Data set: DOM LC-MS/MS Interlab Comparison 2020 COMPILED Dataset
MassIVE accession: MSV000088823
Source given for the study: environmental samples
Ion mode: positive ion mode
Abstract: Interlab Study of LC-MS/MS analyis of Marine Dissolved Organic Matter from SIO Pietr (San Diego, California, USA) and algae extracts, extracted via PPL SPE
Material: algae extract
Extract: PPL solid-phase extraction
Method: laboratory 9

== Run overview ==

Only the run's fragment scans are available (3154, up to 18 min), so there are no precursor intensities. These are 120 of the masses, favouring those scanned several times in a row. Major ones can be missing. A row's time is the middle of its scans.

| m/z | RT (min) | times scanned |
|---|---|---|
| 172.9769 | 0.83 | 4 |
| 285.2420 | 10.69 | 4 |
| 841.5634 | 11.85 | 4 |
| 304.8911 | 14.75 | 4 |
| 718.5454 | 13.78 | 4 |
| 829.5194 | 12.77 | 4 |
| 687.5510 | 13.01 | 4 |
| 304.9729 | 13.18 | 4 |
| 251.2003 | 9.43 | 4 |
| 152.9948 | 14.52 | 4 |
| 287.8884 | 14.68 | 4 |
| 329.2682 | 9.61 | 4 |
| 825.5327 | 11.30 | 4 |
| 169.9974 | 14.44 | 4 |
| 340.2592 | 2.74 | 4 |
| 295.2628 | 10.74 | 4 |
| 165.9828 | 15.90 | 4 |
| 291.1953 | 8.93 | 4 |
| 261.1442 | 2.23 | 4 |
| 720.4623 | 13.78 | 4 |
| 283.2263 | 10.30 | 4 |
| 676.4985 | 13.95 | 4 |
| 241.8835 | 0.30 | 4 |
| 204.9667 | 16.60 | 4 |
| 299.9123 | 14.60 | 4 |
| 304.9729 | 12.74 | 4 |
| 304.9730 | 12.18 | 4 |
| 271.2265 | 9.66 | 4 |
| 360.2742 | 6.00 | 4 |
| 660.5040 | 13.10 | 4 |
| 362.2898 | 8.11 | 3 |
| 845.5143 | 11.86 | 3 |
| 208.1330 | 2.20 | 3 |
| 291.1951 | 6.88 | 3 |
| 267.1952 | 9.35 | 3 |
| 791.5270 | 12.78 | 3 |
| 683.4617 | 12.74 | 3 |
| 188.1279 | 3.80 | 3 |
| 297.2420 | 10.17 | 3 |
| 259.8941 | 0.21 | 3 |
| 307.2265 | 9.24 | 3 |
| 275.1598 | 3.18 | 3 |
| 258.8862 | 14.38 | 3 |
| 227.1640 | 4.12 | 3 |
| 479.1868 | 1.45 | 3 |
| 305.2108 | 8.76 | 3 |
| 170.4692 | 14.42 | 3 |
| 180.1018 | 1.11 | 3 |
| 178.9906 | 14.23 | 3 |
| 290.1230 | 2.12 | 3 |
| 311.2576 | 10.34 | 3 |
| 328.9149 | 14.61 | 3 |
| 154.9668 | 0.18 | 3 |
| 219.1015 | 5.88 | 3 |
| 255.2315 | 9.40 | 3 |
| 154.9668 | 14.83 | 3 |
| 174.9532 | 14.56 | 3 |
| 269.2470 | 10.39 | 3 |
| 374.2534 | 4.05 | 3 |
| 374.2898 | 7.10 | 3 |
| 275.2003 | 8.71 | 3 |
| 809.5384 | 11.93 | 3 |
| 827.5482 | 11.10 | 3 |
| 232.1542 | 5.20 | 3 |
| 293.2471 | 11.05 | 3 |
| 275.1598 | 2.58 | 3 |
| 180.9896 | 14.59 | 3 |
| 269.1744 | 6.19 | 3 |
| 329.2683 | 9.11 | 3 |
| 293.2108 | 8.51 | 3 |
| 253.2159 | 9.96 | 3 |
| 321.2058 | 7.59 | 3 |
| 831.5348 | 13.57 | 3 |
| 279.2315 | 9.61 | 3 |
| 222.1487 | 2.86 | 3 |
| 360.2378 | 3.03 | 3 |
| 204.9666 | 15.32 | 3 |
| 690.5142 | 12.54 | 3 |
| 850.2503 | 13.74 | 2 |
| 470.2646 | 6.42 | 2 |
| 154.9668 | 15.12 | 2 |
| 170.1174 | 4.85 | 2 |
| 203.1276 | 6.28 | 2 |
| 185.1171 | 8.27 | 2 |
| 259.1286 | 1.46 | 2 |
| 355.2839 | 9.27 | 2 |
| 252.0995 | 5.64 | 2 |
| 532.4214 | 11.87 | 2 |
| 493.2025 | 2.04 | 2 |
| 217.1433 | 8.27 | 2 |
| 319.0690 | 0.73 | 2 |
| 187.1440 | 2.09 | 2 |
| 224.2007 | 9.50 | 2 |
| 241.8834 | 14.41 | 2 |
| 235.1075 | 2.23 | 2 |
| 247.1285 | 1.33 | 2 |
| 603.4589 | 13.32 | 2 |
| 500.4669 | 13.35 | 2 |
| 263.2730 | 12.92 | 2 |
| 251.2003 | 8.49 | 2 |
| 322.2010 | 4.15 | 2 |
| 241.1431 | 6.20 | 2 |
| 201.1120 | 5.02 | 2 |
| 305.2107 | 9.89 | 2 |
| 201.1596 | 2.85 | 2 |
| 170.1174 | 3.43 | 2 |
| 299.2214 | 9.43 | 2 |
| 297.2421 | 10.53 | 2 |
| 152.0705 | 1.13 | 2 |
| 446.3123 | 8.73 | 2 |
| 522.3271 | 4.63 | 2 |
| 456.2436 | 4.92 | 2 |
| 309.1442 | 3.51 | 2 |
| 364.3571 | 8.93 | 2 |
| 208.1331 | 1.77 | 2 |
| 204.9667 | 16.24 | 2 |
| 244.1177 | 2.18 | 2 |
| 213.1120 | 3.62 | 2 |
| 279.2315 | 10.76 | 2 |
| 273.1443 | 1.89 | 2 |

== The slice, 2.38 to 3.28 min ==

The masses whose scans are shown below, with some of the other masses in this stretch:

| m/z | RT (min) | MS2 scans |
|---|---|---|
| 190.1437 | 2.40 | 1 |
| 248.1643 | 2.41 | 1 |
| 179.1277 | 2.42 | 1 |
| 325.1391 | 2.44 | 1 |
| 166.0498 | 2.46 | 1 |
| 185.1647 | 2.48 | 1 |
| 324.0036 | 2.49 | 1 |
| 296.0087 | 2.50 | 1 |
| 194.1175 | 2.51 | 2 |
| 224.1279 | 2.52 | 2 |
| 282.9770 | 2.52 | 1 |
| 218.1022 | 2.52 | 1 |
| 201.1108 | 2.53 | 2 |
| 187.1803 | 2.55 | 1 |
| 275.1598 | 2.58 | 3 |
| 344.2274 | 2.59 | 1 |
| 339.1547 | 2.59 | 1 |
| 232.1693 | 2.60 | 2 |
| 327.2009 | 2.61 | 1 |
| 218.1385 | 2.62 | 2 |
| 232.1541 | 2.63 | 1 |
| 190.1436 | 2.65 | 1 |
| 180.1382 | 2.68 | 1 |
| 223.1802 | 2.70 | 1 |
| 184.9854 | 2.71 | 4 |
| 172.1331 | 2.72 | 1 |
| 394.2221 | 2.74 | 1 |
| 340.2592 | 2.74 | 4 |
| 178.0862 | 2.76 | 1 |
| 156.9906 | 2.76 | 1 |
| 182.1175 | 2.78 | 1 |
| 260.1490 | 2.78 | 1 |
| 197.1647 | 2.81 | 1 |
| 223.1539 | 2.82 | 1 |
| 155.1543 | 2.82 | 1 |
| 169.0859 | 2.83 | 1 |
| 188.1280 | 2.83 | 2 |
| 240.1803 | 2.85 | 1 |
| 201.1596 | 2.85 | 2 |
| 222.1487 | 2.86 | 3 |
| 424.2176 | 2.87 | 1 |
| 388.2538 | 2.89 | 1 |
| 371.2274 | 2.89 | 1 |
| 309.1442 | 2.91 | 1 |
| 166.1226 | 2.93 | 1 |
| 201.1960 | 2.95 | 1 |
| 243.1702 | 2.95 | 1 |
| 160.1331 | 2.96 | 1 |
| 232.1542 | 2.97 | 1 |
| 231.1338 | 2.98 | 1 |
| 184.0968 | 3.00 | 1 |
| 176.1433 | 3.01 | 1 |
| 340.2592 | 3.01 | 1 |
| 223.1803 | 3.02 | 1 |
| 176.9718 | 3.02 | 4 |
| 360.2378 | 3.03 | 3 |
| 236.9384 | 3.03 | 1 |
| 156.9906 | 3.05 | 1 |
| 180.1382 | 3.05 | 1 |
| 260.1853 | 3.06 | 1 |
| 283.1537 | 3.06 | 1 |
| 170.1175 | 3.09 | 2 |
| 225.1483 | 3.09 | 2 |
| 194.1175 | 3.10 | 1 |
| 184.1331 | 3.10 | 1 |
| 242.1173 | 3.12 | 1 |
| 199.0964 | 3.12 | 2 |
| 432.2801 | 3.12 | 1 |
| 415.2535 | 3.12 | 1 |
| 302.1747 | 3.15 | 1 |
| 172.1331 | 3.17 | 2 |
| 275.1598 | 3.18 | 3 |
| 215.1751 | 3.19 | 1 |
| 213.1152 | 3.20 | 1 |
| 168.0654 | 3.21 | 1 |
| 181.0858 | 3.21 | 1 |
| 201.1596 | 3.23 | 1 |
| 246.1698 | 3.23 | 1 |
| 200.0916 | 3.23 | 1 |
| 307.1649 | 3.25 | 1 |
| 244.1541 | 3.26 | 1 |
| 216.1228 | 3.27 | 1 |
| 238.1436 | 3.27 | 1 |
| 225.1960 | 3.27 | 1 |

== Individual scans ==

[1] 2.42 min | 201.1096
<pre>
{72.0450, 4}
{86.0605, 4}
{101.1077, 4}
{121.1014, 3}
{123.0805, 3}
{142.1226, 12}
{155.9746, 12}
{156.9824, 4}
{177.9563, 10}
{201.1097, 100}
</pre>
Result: Ion formula C8H18NaO4+; adduct and structure open. This ion alone may not settle the call.

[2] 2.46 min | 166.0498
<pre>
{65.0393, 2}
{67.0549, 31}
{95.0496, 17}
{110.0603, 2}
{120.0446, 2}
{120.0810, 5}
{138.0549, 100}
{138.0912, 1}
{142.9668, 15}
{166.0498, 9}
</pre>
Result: Ion formula C8H8NO3+; adduct and structure open.
Peak assignments:
  67.0549 C5H7+
  95.0496 C6H7O+
  138.0549 C7H8NO2+
  166.0498 C8H8NO3+ (precursor)

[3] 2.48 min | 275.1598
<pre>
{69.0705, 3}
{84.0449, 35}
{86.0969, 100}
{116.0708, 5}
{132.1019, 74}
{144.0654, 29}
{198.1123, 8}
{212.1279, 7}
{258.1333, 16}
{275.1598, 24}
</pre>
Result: Level 3: related to the [M+H]+ ion of gamma-Glutamylleucine, CC(C)CC(NC(=O)CCC(N)C(=O)O)C(=O)O, with +CH2 (+14.0157 Da). So [M+H]+ of C12H22N2O5. Reads as one more CH2 (methylated form or homolog).
Peak assignments:
  84.0449 C4H6NO+
  86.0969 C5H12N+
  116.0708 C5H10NO2+
  132.1019 C6H14NO2+
  144.0654 C6H10NO3+
  198.1123 C10H16NO3+
  212.1279 C11H18NO3+
  258.1333 C12H20NO5+
  275.1598 C12H23N2O5+ (precursor)

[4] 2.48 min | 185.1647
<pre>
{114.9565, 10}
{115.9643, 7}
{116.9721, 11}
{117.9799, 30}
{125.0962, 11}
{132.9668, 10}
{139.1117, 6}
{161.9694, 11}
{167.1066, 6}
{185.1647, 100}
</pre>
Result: Best ion formula, uncertain: C10H21N2O+. This ion alone may not settle the call.

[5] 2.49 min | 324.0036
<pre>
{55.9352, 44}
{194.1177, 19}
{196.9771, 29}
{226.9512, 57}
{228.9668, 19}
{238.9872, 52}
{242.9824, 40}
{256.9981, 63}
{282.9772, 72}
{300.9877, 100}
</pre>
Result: Likely inorganic or metal-containing ion.

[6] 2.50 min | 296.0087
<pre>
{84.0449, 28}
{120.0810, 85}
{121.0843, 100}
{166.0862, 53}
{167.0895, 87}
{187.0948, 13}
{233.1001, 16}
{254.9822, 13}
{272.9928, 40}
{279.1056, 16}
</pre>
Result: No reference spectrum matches. Formula: undetermined. By mass alone: 84.0449 C4H6NO+. Possible markers: 84.0449 (glutamate or glutamine fragment).

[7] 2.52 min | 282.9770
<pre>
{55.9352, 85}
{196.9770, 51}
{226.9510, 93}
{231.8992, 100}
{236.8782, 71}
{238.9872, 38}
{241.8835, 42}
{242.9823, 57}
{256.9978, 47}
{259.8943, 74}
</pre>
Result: Likely inorganic or metal-containing ion.

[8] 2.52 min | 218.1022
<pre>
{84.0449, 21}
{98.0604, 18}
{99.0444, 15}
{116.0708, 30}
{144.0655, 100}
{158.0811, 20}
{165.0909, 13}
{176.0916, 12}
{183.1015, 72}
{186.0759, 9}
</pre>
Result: Tentatively 2-(butanoylamino)pentanedioic acid, CCCC(=O)NC(CCC(=O)O)C(=O)O or a related isomer (C9H15NO5, [M+H]+).
Peak assignments:
  84.0449 C4H6NO+
  98.0604 C5H8NO+
  99.0444 C5H7O2+
  116.0708 C5H10NO2+
  144.0655 C6H10NO3+
  158.0811 C7H12NO3+
  176.0916 C7H14NO4+
  186.0759 C8H12NO4+

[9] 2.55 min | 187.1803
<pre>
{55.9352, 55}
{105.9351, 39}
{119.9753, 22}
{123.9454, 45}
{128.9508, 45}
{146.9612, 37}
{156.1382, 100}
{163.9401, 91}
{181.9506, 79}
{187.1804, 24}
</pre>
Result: C10H23N2O+; most likely C10H22N2O as [M+H]+. No structure assigned. Much of the strong signal is not assigned to this ion.

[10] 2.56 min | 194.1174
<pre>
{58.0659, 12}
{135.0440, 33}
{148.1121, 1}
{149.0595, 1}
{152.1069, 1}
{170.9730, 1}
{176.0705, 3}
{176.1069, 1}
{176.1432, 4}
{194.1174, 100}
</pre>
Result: C11H16NO2+; most likely C11H16NO2 as [M]+. No structure assigned.
Peak assignments:
  58.0659 C3H8N+
  135.0440 C8H7O2+
  194.1174 C11H16NO2+ (precursor)
Chance of each structure for C11H16NO2 [M]+:
  (4-carboxyphenyl)methyl-trimethylazanium, C[N+](C)(C)Cc1ccc(C(=O)O)cc1 52%
  (3-carboxyphenyl)methyl-trimethylazanium, C[N+](C)(C)Cc1cccc(C(=O)O)c1 6%
  none of these 42%

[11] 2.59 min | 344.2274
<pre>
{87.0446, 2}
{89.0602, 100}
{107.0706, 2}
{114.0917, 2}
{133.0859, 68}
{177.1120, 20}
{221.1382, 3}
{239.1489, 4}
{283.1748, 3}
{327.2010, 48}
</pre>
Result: [M+NH4]+ of C14H30O8: heptaethylene glycol, OCCOCCOCCOCCOCCOCCOCCO.
Peak assignments:
  89.0602 C4H9O2+ (piece *CCOCCO)
  133.0859 C6H13O3+ (piece *CCOCCOCCO)
  177.1120 C8H17O4+ (piece *CCOCCOCCOCCO)
  327.2010 C14H31O8+
Chance of each structure for C14H30O8 [M+NH4]+:
  heptaethylene glycol, OCCOCCOCCOCCOCCOCCOCCO 96%
  none of these 4%

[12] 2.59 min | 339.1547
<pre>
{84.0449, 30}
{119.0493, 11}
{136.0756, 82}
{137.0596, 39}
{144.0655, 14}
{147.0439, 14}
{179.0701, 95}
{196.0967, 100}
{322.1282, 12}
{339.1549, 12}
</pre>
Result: Ion formula C16H23N2O6+; adduct and structure open.
Peak assignments:
  84.0449 C4H6NO+
  119.0493 C8H7O+
  136.0756 C8H10NO+
  137.0596 C8H9O2+
  144.0655 C6H10NO3+
  147.0439 C9H7O2+
  179.0701 C10H11O3+
  196.0967 C10H14NO3+
  322.1282 C16H20NO6+
  339.1549 C16H23N2O6+ (precursor)

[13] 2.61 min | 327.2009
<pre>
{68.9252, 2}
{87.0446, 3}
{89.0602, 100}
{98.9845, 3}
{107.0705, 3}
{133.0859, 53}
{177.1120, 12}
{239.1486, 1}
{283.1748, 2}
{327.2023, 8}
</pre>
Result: Comes out with scan 11, and together they fit one molecule, C14H30O8, as [M+NH4]+ there and [M+H]+ here. That would make the ion C14H31O8+.
Peak assignments:
  89.0602 C4H9O2+
  133.0859 C6H13O3+
  177.1120 C8H17O4+
  327.2023 C14H31O8+ (precursor)

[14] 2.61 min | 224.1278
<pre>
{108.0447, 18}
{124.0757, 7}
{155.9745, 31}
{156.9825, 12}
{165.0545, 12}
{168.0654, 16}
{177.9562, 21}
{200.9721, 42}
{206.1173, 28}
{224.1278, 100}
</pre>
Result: Ion formula C12H18NO3+; adduct and structure open. This scan alone may not settle the call.

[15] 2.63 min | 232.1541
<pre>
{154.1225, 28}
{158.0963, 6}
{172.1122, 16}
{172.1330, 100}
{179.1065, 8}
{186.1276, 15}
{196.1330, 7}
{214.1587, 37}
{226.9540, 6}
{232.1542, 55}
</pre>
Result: Ion formula C11H22NO4+; adduct and structure open.
Peak assignments:
  154.1225 C9H16NO+
  172.1330 C9H18NO2+
  179.1065 C11H15O2+
  196.1330 C11H18NO2+
  232.1542 C11H22NO4+ (precursor)

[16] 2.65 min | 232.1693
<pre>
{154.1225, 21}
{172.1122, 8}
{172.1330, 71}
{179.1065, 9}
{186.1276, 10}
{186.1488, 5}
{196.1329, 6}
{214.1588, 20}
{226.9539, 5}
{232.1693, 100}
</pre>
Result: Ion formula C15H22NO+; adduct and structure open.

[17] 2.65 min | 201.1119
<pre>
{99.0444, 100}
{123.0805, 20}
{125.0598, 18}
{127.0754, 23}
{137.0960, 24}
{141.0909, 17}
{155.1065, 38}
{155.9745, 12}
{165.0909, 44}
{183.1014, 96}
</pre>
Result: Ion formula C10H17O4+; adduct and structure open.
Peak assignments:
  99.0444 C5H7O2+
  123.0805 C8H11O+
  125.0598 C7H9O2+
  127.0754 C7H11O2+
  137.0960 C9H13O+
  141.0909 C8H13O2+
  155.1065 C9H15O2+
  165.0909 C10H13O2+
  183.1014 C10H15O3+

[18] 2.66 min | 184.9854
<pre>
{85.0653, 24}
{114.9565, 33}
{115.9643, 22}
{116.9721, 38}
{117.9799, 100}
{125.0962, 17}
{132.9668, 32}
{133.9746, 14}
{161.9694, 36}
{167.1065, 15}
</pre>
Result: Likely inorganic or metal-containing ion.

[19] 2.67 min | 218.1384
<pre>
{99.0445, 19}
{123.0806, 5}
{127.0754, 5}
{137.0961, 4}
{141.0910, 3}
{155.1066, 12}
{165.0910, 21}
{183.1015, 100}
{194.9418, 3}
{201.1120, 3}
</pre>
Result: Ion formula C10H20NO4+; adduct and structure open.
Peak assignments:
  99.0445 C5H7O2+
  123.0806 C8H11O+
  127.0754 C7H11O2+
  137.0961 C9H13O+
  155.1066 C9H15O2+
  165.0910 C10H13O2+
  183.1015 C10H15O3+

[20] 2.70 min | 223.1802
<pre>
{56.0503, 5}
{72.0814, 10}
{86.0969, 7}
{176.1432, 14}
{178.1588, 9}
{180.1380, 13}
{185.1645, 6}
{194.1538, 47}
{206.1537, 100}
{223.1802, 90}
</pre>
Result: C13H23N2O+; most likely C13H22N2O as [M+H]+. No structure assigned.
Peak assignments:
  56.0503 C3H6N+
  72.0814 C4H10N+
  86.0969 C5H12N+
  176.1432 C12H18N+
  178.1588 C12H20N+
  180.1380 C11H18NO+
  185.1645 C10H21N2O+
  194.1538 C12H20NO+
  206.1537 C13H20NO+
  223.1802 C13H23N2O+ (precursor)

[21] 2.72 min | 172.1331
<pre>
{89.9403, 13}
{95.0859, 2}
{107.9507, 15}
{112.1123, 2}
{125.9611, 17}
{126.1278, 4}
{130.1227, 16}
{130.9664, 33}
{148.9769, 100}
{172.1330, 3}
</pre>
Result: Ion formula C9H18NO2+; adduct and structure open. Much of the strong signal is not assigned to this ion.

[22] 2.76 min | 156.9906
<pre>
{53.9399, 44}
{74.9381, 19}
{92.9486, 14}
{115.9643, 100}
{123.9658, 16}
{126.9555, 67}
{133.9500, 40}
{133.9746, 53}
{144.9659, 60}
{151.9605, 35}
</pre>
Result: Likely inorganic or metal-containing ion.

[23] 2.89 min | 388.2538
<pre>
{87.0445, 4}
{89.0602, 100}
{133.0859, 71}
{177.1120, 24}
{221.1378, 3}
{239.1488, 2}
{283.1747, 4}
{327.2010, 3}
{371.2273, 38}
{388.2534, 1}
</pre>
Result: [M+NH4]+ of C16H34O9: Octaethylene glycol, OCCOCCOCCOCCOCCOCCOCCOCCO.
Peak assignments:
  89.0602 C4H9O2+ (piece *CCOCCO)
  133.0859 C6H13O3+ (piece *CCOCCOCCO)
  177.1120 C8H17O4+ (piece *CCOCCOCCOCCO)
  371.2273 C16H35O9+
  388.2534 C16H38NO9+ (precursor)
Chance of each structure for C16H34O9 [M+NH4]+:
  Octaethylene glycol, OCCOCCOCCOCCOCCOCCOCCOCCO 92%
  none of these 8%

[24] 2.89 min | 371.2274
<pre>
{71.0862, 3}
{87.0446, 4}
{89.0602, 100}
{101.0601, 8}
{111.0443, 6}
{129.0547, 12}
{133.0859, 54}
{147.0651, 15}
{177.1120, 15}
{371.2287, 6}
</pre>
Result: Appears at about the same time as scan 23, and together they fit one molecule, C16H34O9, as [M+NH4]+ there and [M+H]+ here. [M+H]+ of C16H34O9, probably Octaethylene glycol, OCCOCCOCCOCCOCCOCCOCCOCCO.
Peak assignments:
  89.0602 C4H9O2+ (piece *CCOCCO)
  101.0601 C5H9O2+
  111.0443 C6H7O2+
  129.0547 C6H9O3+
  133.0859 C6H13O3+ (piece *CCOCCOCCO)
  147.0651 C6H11O4+
  177.1120 C8H17O4+ (piece *CCOCCOCCOCCO)
  371.2287 C16H35O9+ (precursor)
Chance of each structure for C16H34O9 [M+H]+:
  Octaethylene glycol, OCCOCCOCCOCCOCCOCCOCCOCCO 90%
  none of these 10%

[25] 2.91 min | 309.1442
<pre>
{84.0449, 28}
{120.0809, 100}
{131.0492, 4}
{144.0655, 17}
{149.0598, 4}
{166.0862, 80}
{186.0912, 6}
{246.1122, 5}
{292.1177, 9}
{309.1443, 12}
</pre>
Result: C15H21N2O5+; most likely C15H20N2O5 as [M+H]+. No structure assigned.
Peak assignments:
  84.0449 C4H6NO+
  120.0809 C8H10N+
  131.0492 C9H7O+
  144.0655 C6H10NO3+
  166.0862 C9H12NO2+
  186.0912 C12H12NO+
  246.1122 C14H16NO3+
  292.1177 C15H18NO5+
  309.1443 C15H21N2O5+ (precursor)
Chance of each structure for C15H20N2O5 [M+H]+:
  COC(=O)C(N)CCC(=O)NC(Cc1ccccc1)C(=O)O (in silico) 16%
  none of these 84%

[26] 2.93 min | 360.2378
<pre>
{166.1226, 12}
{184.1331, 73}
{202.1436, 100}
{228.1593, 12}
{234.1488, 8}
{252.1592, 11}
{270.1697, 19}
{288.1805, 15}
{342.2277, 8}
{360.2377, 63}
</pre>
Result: C18H34NO6+; most likely C18H33NO6 as [M+H]+. No structure assigned.
Peak assignments:
  166.1226 C10H16NO+
  184.1331 C10H18NO2+
  202.1436 C10H20NO3+
  228.1593 C12H22NO3+
  270.1697 C14H24NO4+
  288.1805 C14H26NO5+
  342.2277 C18H32NO5+
  360.2377 C18H34NO6+ (precursor)

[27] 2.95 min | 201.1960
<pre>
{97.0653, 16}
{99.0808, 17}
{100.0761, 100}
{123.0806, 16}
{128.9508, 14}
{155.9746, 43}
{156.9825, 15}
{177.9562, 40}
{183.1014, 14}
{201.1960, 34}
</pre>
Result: C11H25N2O+; most likely C11H24N2O as [M+H]+. No structure assigned.

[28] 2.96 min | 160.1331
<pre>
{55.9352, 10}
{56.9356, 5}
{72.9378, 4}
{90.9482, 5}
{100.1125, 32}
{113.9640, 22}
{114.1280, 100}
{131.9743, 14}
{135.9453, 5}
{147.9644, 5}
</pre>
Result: Ion formula C8H18NO2+; adduct and structure open.
Peak assignments:
  100.1125 C6H14N+
  114.1280 C7H16N+

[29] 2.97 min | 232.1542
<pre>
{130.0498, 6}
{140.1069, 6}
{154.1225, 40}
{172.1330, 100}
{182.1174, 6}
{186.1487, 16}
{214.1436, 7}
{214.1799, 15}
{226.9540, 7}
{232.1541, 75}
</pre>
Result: Ion formula C11H22NO4+; adduct and structure open.
Peak assignments:
  130.0498 C5H8NO3+
  140.1069 C8H14NO+
  154.1225 C9H16NO+
  172.1330 C9H18NO2+
  182.1174 C10H16NO2+
  186.1487 C10H20NO2+
  214.1436 C11H20NO3+
  232.1541 C11H22NO4+ (precursor)

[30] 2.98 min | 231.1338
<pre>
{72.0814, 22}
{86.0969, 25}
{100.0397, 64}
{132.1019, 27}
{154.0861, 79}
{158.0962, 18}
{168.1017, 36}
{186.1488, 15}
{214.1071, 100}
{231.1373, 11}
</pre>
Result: C10H19N2O4+; most likely C10H18N2O4 as [M+H]+. No structure assigned.
Peak assignments:
  72.0814 C4H10N+
  86.0969 C5H12N+
  100.0397 C4H6NO2+
  132.1019 C6H14NO2+
  154.0861 C8H12NO2+
  168.1017 C9H14NO2+
  214.1071 C10H16NO4+
Chance of each structure for C10H18N2O4 [M+H]+:
  CCC(C)C(NC(=O)CCC(N)=O)C(=O)O (in silico) 9%
  CC(C)CC(NC(=O)CCC(N)=O)C(=O)O (in silico) 7%
  none of these 84%

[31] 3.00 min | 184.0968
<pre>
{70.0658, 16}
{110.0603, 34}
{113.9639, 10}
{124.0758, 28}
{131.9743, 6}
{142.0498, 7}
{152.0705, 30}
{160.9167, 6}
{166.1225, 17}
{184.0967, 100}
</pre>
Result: C9H14NO3+; most likely C9H13NO3 as [M+H]+. No structure assigned.
Peak assignments:
  70.0658 C4H8N+
  110.0603 C6H8NO+
  124.0758 C7H10NO+
  142.0498 C6H8NO3+
  152.0705 C8H10NO2+
  184.0967 C9H14NO3+ (precursor)

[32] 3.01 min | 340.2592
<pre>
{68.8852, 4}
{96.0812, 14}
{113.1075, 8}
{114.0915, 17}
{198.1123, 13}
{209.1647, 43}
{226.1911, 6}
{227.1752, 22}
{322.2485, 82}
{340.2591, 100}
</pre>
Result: [M+H]+ of C18H33N3O3, probably O=C1CCCCCNC(=O)CCCCCNC(=O)CCCCCN1.
Peak assignments:
  96.0812 C6H10N+
  113.1075 C6H13N2+
  114.0915 C6H12NO+
  198.1123 C10H16NO3+
  209.1647 C12H21N2O+
  226.1911 C12H24N3O+
  227.1752 C12H23N2O2+
  322.2485 C18H32N3O2+
  340.2591 C18H34N3O3+ (precursor)
Chance of each structure for C18H33N3O3 [M+H]+:
  O=C1CCCCCNC(=O)CCCCCNC(=O)CCCCCN1 74%
  none of these 26%

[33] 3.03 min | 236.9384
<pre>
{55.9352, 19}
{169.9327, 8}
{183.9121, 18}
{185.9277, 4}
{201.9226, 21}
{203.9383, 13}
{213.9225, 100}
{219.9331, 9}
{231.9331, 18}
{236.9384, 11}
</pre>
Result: Likely inorganic or metal-containing ion.

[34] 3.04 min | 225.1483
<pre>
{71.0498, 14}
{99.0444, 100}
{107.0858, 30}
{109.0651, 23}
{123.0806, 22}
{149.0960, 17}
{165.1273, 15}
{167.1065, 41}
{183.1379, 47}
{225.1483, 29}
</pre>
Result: Ion formula C13H21O3+; adduct and structure open.
Peak assignments:
  71.0498 C4H7O+
  99.0444 C5H7O2+
  107.0858 C8H11+
  109.0651 C7H9O+
  123.0806 C8H11O+
  149.0960 C10H13O+
  165.1273 C11H17O+
  167.1065 C10H15O2+
  183.1379 C11H19O2+
  225.1483 C13H21O3+ (precursor)

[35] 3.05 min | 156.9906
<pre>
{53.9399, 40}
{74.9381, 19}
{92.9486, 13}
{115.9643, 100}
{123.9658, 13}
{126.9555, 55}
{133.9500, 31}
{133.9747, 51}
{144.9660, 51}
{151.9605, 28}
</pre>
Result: Likely inorganic or metal-containing ion.

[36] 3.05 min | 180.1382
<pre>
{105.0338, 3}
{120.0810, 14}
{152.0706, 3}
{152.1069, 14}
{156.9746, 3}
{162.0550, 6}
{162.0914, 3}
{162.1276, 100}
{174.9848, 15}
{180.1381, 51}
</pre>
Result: Ion formula C11H18NO+; adduct and structure open.
Peak assignments:
  120.0810 C8H10N+
  152.1069 C9H14NO+
  162.1276 C11H16N+
  180.1381 C11H18NO+ (precursor)

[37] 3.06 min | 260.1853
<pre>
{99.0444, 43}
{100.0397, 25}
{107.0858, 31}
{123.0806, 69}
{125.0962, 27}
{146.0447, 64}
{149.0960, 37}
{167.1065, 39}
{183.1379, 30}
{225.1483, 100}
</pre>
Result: Ion formula C13H26NO4+; adduct and structure open.
Peak assignments:
  99.0444 C5H7O2+
  107.0858 C8H11+
  123.0806 C8H11O+
  125.0962 C8H13O+
  149.0960 C10H13O+
  167.1065 C10H15O2+
  183.1379 C11H19O2+
  225.1483 C13H21O3+

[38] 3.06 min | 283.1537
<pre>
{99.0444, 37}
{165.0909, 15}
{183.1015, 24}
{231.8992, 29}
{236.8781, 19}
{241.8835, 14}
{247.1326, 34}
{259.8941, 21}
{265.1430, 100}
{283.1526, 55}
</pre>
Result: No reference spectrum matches. Candidate ion formulas, none certain: C15H23O5+, score 0.94. If right, neutral C15H22O5, [M+H]+. If C15H23O5+: fragments: 265.1430 C15H21O4+, 247.1326 C15H19O3+, 183.1015 C10H15O3+, 165.0909 C10H13O2+, 99.0444 C5H7O2+. Mass differences fit H2O to 265.1430, 2 H2O to 247.1326.

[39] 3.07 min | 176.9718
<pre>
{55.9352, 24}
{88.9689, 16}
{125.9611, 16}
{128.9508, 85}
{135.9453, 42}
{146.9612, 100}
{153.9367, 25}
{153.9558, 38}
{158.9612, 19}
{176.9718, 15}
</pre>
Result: Likely inorganic or metal-containing ion.

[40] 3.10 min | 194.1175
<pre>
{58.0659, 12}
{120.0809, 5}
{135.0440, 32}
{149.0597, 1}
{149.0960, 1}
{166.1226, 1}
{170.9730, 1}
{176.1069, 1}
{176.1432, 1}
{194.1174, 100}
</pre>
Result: C11H16NO2+; most likely C11H16NO2 as [M]+. No structure assigned.
Peak assignments:
  58.0659 C3H8N+
  120.0809 C8H10N+
  135.0440 C8H7O2+
  194.1174 C11H16NO2+ (precursor)
Chance of each structure for C11H16NO2 [M]+:
  (4-carboxyphenyl)methyl-trimethylazanium, C[N+](C)(C)Cc1ccc(C(=O)O)cc1 52%
  (3-carboxyphenyl)methyl-trimethylazanium, C[N+](C)(C)Cc1cccc(C(=O)O)c1 6%
  none of these 42%

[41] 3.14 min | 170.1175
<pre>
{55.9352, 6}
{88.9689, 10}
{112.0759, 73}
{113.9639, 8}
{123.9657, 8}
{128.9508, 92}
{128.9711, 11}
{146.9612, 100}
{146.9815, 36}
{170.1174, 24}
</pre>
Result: C9H16NO2+; most likely C9H15NO2 as [M+H]+. No structure assigned. Much of the strong signal is not assigned to this ion.

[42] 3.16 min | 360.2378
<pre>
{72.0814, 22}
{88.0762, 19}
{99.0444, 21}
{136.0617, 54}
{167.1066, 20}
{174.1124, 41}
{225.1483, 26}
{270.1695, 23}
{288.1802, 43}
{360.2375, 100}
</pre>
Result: C18H34NO6+; most likely C18H33NO6 as [M+H]+. No structure assigned. This scan alone may not settle the call.
Peak assignments:
  72.0814 C4H10N+
  88.0762 C4H10NO+
  99.0444 C5H7O2+
  167.1066 C10H15O2+
  174.1124 C8H16NO3+
  225.1483 C13H21O3+
  270.1695 C14H24NO4+
  288.1802 C14H26NO5+
  360.2375 C18H34NO6+ (precursor)

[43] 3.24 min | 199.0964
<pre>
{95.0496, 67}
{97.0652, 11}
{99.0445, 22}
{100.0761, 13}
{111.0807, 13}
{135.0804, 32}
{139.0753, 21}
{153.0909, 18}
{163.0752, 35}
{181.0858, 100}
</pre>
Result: Ion formula C10H15O4+; adduct and structure open.
Peak assignments:
  95.0496 C6H7O+
  97.0652 C6H9O+
  99.0445 C5H7O2+
  111.0807 C7H11O+
  135.0804 C9H11O+
  139.0753 C8H11O2+
  153.0909 C9H13O2+
  163.0752 C10H11O2+
  181.0858 C10H13O3+

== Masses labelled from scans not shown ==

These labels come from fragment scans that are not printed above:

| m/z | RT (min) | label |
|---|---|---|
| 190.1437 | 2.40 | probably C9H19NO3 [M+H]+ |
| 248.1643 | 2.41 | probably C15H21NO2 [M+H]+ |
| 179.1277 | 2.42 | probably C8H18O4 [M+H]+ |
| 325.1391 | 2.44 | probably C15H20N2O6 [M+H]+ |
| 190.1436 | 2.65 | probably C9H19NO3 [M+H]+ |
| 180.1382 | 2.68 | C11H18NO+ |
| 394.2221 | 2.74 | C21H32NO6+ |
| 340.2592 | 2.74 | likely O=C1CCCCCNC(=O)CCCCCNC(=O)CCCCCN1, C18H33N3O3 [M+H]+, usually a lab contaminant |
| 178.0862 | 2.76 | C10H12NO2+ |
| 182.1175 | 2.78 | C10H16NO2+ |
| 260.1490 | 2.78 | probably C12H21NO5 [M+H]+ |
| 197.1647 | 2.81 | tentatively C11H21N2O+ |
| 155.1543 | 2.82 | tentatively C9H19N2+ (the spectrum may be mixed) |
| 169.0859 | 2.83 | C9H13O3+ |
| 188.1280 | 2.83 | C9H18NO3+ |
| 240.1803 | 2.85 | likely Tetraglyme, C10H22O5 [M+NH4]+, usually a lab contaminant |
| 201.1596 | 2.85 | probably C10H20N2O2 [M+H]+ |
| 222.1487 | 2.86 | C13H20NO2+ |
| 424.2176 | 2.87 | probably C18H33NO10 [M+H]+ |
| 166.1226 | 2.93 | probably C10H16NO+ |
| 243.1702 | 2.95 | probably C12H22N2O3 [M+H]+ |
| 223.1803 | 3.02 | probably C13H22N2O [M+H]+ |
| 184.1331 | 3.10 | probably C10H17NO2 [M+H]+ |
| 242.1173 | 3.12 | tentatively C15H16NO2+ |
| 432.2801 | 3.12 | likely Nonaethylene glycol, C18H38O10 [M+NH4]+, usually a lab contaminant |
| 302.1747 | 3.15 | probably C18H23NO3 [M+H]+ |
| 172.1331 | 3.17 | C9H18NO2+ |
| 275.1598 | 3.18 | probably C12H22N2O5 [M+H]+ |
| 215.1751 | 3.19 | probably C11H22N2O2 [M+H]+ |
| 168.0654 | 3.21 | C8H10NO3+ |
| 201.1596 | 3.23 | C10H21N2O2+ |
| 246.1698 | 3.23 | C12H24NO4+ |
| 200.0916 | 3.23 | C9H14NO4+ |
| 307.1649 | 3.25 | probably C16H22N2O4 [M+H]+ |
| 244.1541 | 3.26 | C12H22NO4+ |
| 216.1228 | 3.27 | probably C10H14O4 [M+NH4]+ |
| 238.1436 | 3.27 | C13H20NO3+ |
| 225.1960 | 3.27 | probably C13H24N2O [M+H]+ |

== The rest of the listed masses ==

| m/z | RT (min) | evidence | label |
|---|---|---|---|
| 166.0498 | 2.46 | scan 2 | C8H8NO3+ |
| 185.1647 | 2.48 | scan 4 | tentatively C10H21N2O+ |
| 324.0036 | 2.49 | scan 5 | probably an inorganic or metal-containing ion |
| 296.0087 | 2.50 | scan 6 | no label |
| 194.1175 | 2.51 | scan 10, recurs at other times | probably C11H16NO2 [M]+ (perhaps background, or a peak's tail) |
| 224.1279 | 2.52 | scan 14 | probably C12H18NO3+ |
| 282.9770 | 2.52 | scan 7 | probably an inorganic or metal-containing ion |
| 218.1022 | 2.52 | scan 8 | tentatively 2-(butanoylamino)pentanedioic acid or an isomer, C9H15NO5 [M+H]+ |
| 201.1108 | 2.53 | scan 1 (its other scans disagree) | probably C8H18NaO4+ |
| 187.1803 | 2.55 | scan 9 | probably C10H22N2O [M+H]+ (the spectrum may be mixed) |
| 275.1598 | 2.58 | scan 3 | probably C12H22N2O5 [M+H]+ |
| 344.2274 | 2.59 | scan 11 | heptaethylene glycol, C14H30O8 [M+NH4]+, usually a lab contaminant |
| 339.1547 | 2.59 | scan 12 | C16H23N2O6+ |
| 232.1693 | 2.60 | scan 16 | probably C15H22NO+ |
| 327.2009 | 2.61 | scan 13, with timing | probably [M+H]+ of the molecule that gives 344.2274 (heptaethylene glycol), usually a lab contaminant |
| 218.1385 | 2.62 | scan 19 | C10H20NO4+ |
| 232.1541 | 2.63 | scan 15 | C11H22NO4+ |
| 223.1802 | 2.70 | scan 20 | probably C13H22N2O [M+H]+ |
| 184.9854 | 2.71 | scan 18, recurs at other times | probably an inorganic or metal-containing ion (perhaps background, or a peak's tail) |
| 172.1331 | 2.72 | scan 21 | probably C9H18NO2+ (the spectrum may be mixed) |
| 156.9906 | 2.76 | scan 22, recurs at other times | probably an inorganic or metal-containing ion (perhaps background, or a peak's tail) |
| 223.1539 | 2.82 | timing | probably [M+H]+ of the molecule that gives 240.1803 (likely Tetraglyme), usually a lab contaminant |
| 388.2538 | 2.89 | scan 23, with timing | probably [M+NH4]+ of the molecule that gives 371.2274 (likely Octaethylene glycol), usually a lab contaminant |
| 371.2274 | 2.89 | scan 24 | likely Octaethylene glycol, C16H34O9 [M+H]+, usually a lab contaminant |
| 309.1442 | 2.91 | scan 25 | probably C15H20N2O5 [M+H]+ |
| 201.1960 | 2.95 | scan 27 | probably C11H24N2O [M+H]+ |
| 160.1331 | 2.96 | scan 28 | C8H18NO2+ |
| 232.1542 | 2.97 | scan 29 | C11H22NO4+ |
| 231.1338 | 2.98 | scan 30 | probably C10H18N2O4 [M+H]+ |
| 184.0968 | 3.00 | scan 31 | probably C9H13NO3 [M+H]+ |
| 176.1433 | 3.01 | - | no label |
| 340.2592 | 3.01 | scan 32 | likely O=C1CCCCCNC(=O)CCCCCNC(=O)CCCCCN1, C18H33N3O3 [M+H]+, usually a lab contaminant |
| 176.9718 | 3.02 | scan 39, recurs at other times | probably an inorganic or metal-containing ion (perhaps background, or a peak's tail) |
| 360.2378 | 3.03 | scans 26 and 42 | probably C18H33NO6 [M+H]+ |
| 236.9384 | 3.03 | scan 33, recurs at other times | probably an inorganic or metal-containing ion (perhaps background, or a peak's tail) |
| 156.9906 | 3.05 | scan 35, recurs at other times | probably an inorganic or metal-containing ion (perhaps background, or a peak's tail) |
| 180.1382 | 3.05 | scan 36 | C11H18NO+ |
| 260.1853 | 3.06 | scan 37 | C13H26NO4+ |
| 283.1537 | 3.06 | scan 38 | no label |
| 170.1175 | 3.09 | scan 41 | probably C9H15NO2 [M+H]+ (the spectrum may be mixed) |
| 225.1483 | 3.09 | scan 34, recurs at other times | C13H21O3+ (perhaps background, or a peak's tail) |
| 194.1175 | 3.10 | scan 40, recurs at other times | probably C11H16NO2 [M]+ (perhaps background, or a peak's tail) |
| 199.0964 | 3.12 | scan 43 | C10H15O4+ |
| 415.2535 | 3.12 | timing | probably [M+H]+ of the molecule that gives 432.2801 (likely Nonaethylene glycol), usually a lab contaminant |
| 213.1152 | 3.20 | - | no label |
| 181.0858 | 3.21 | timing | probably [M+H-H2O]+ of the molecule that gives 216.1228 (C10H14O4) |

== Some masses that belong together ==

- At 2.59 min, 2 masses probably come from one molecule, heptaethylene glycol (C14H30O8), usually a lab contaminant: 344.2274 [M+NH4]+ and 327.2009 [M+H]+.
- At 2.85 min, 2 masses probably come from one molecule, likely Tetraglyme (C10H22O5), usually a lab contaminant: 240.1803 [M+NH4]+ and 223.1539 [M+H]+.
- At 2.89 min, 2 masses probably come from one molecule, likely Octaethylene glycol (C16H34O9), usually a lab contaminant: 371.2274 [M+H]+ and 388.2538 [M+NH4]+.
- At 3.12 min, 2 masses probably come from one molecule, likely Nonaethylene glycol (C18H38O10), usually a lab contaminant: 432.2801 [M+NH4]+ and 415.2535 [M+H]+.
- At 3.27 min, 2 masses probably come from one molecule, C10H14O4: 216.1228 [M+NH4]+ and 181.0858 [M+H-H2O]+.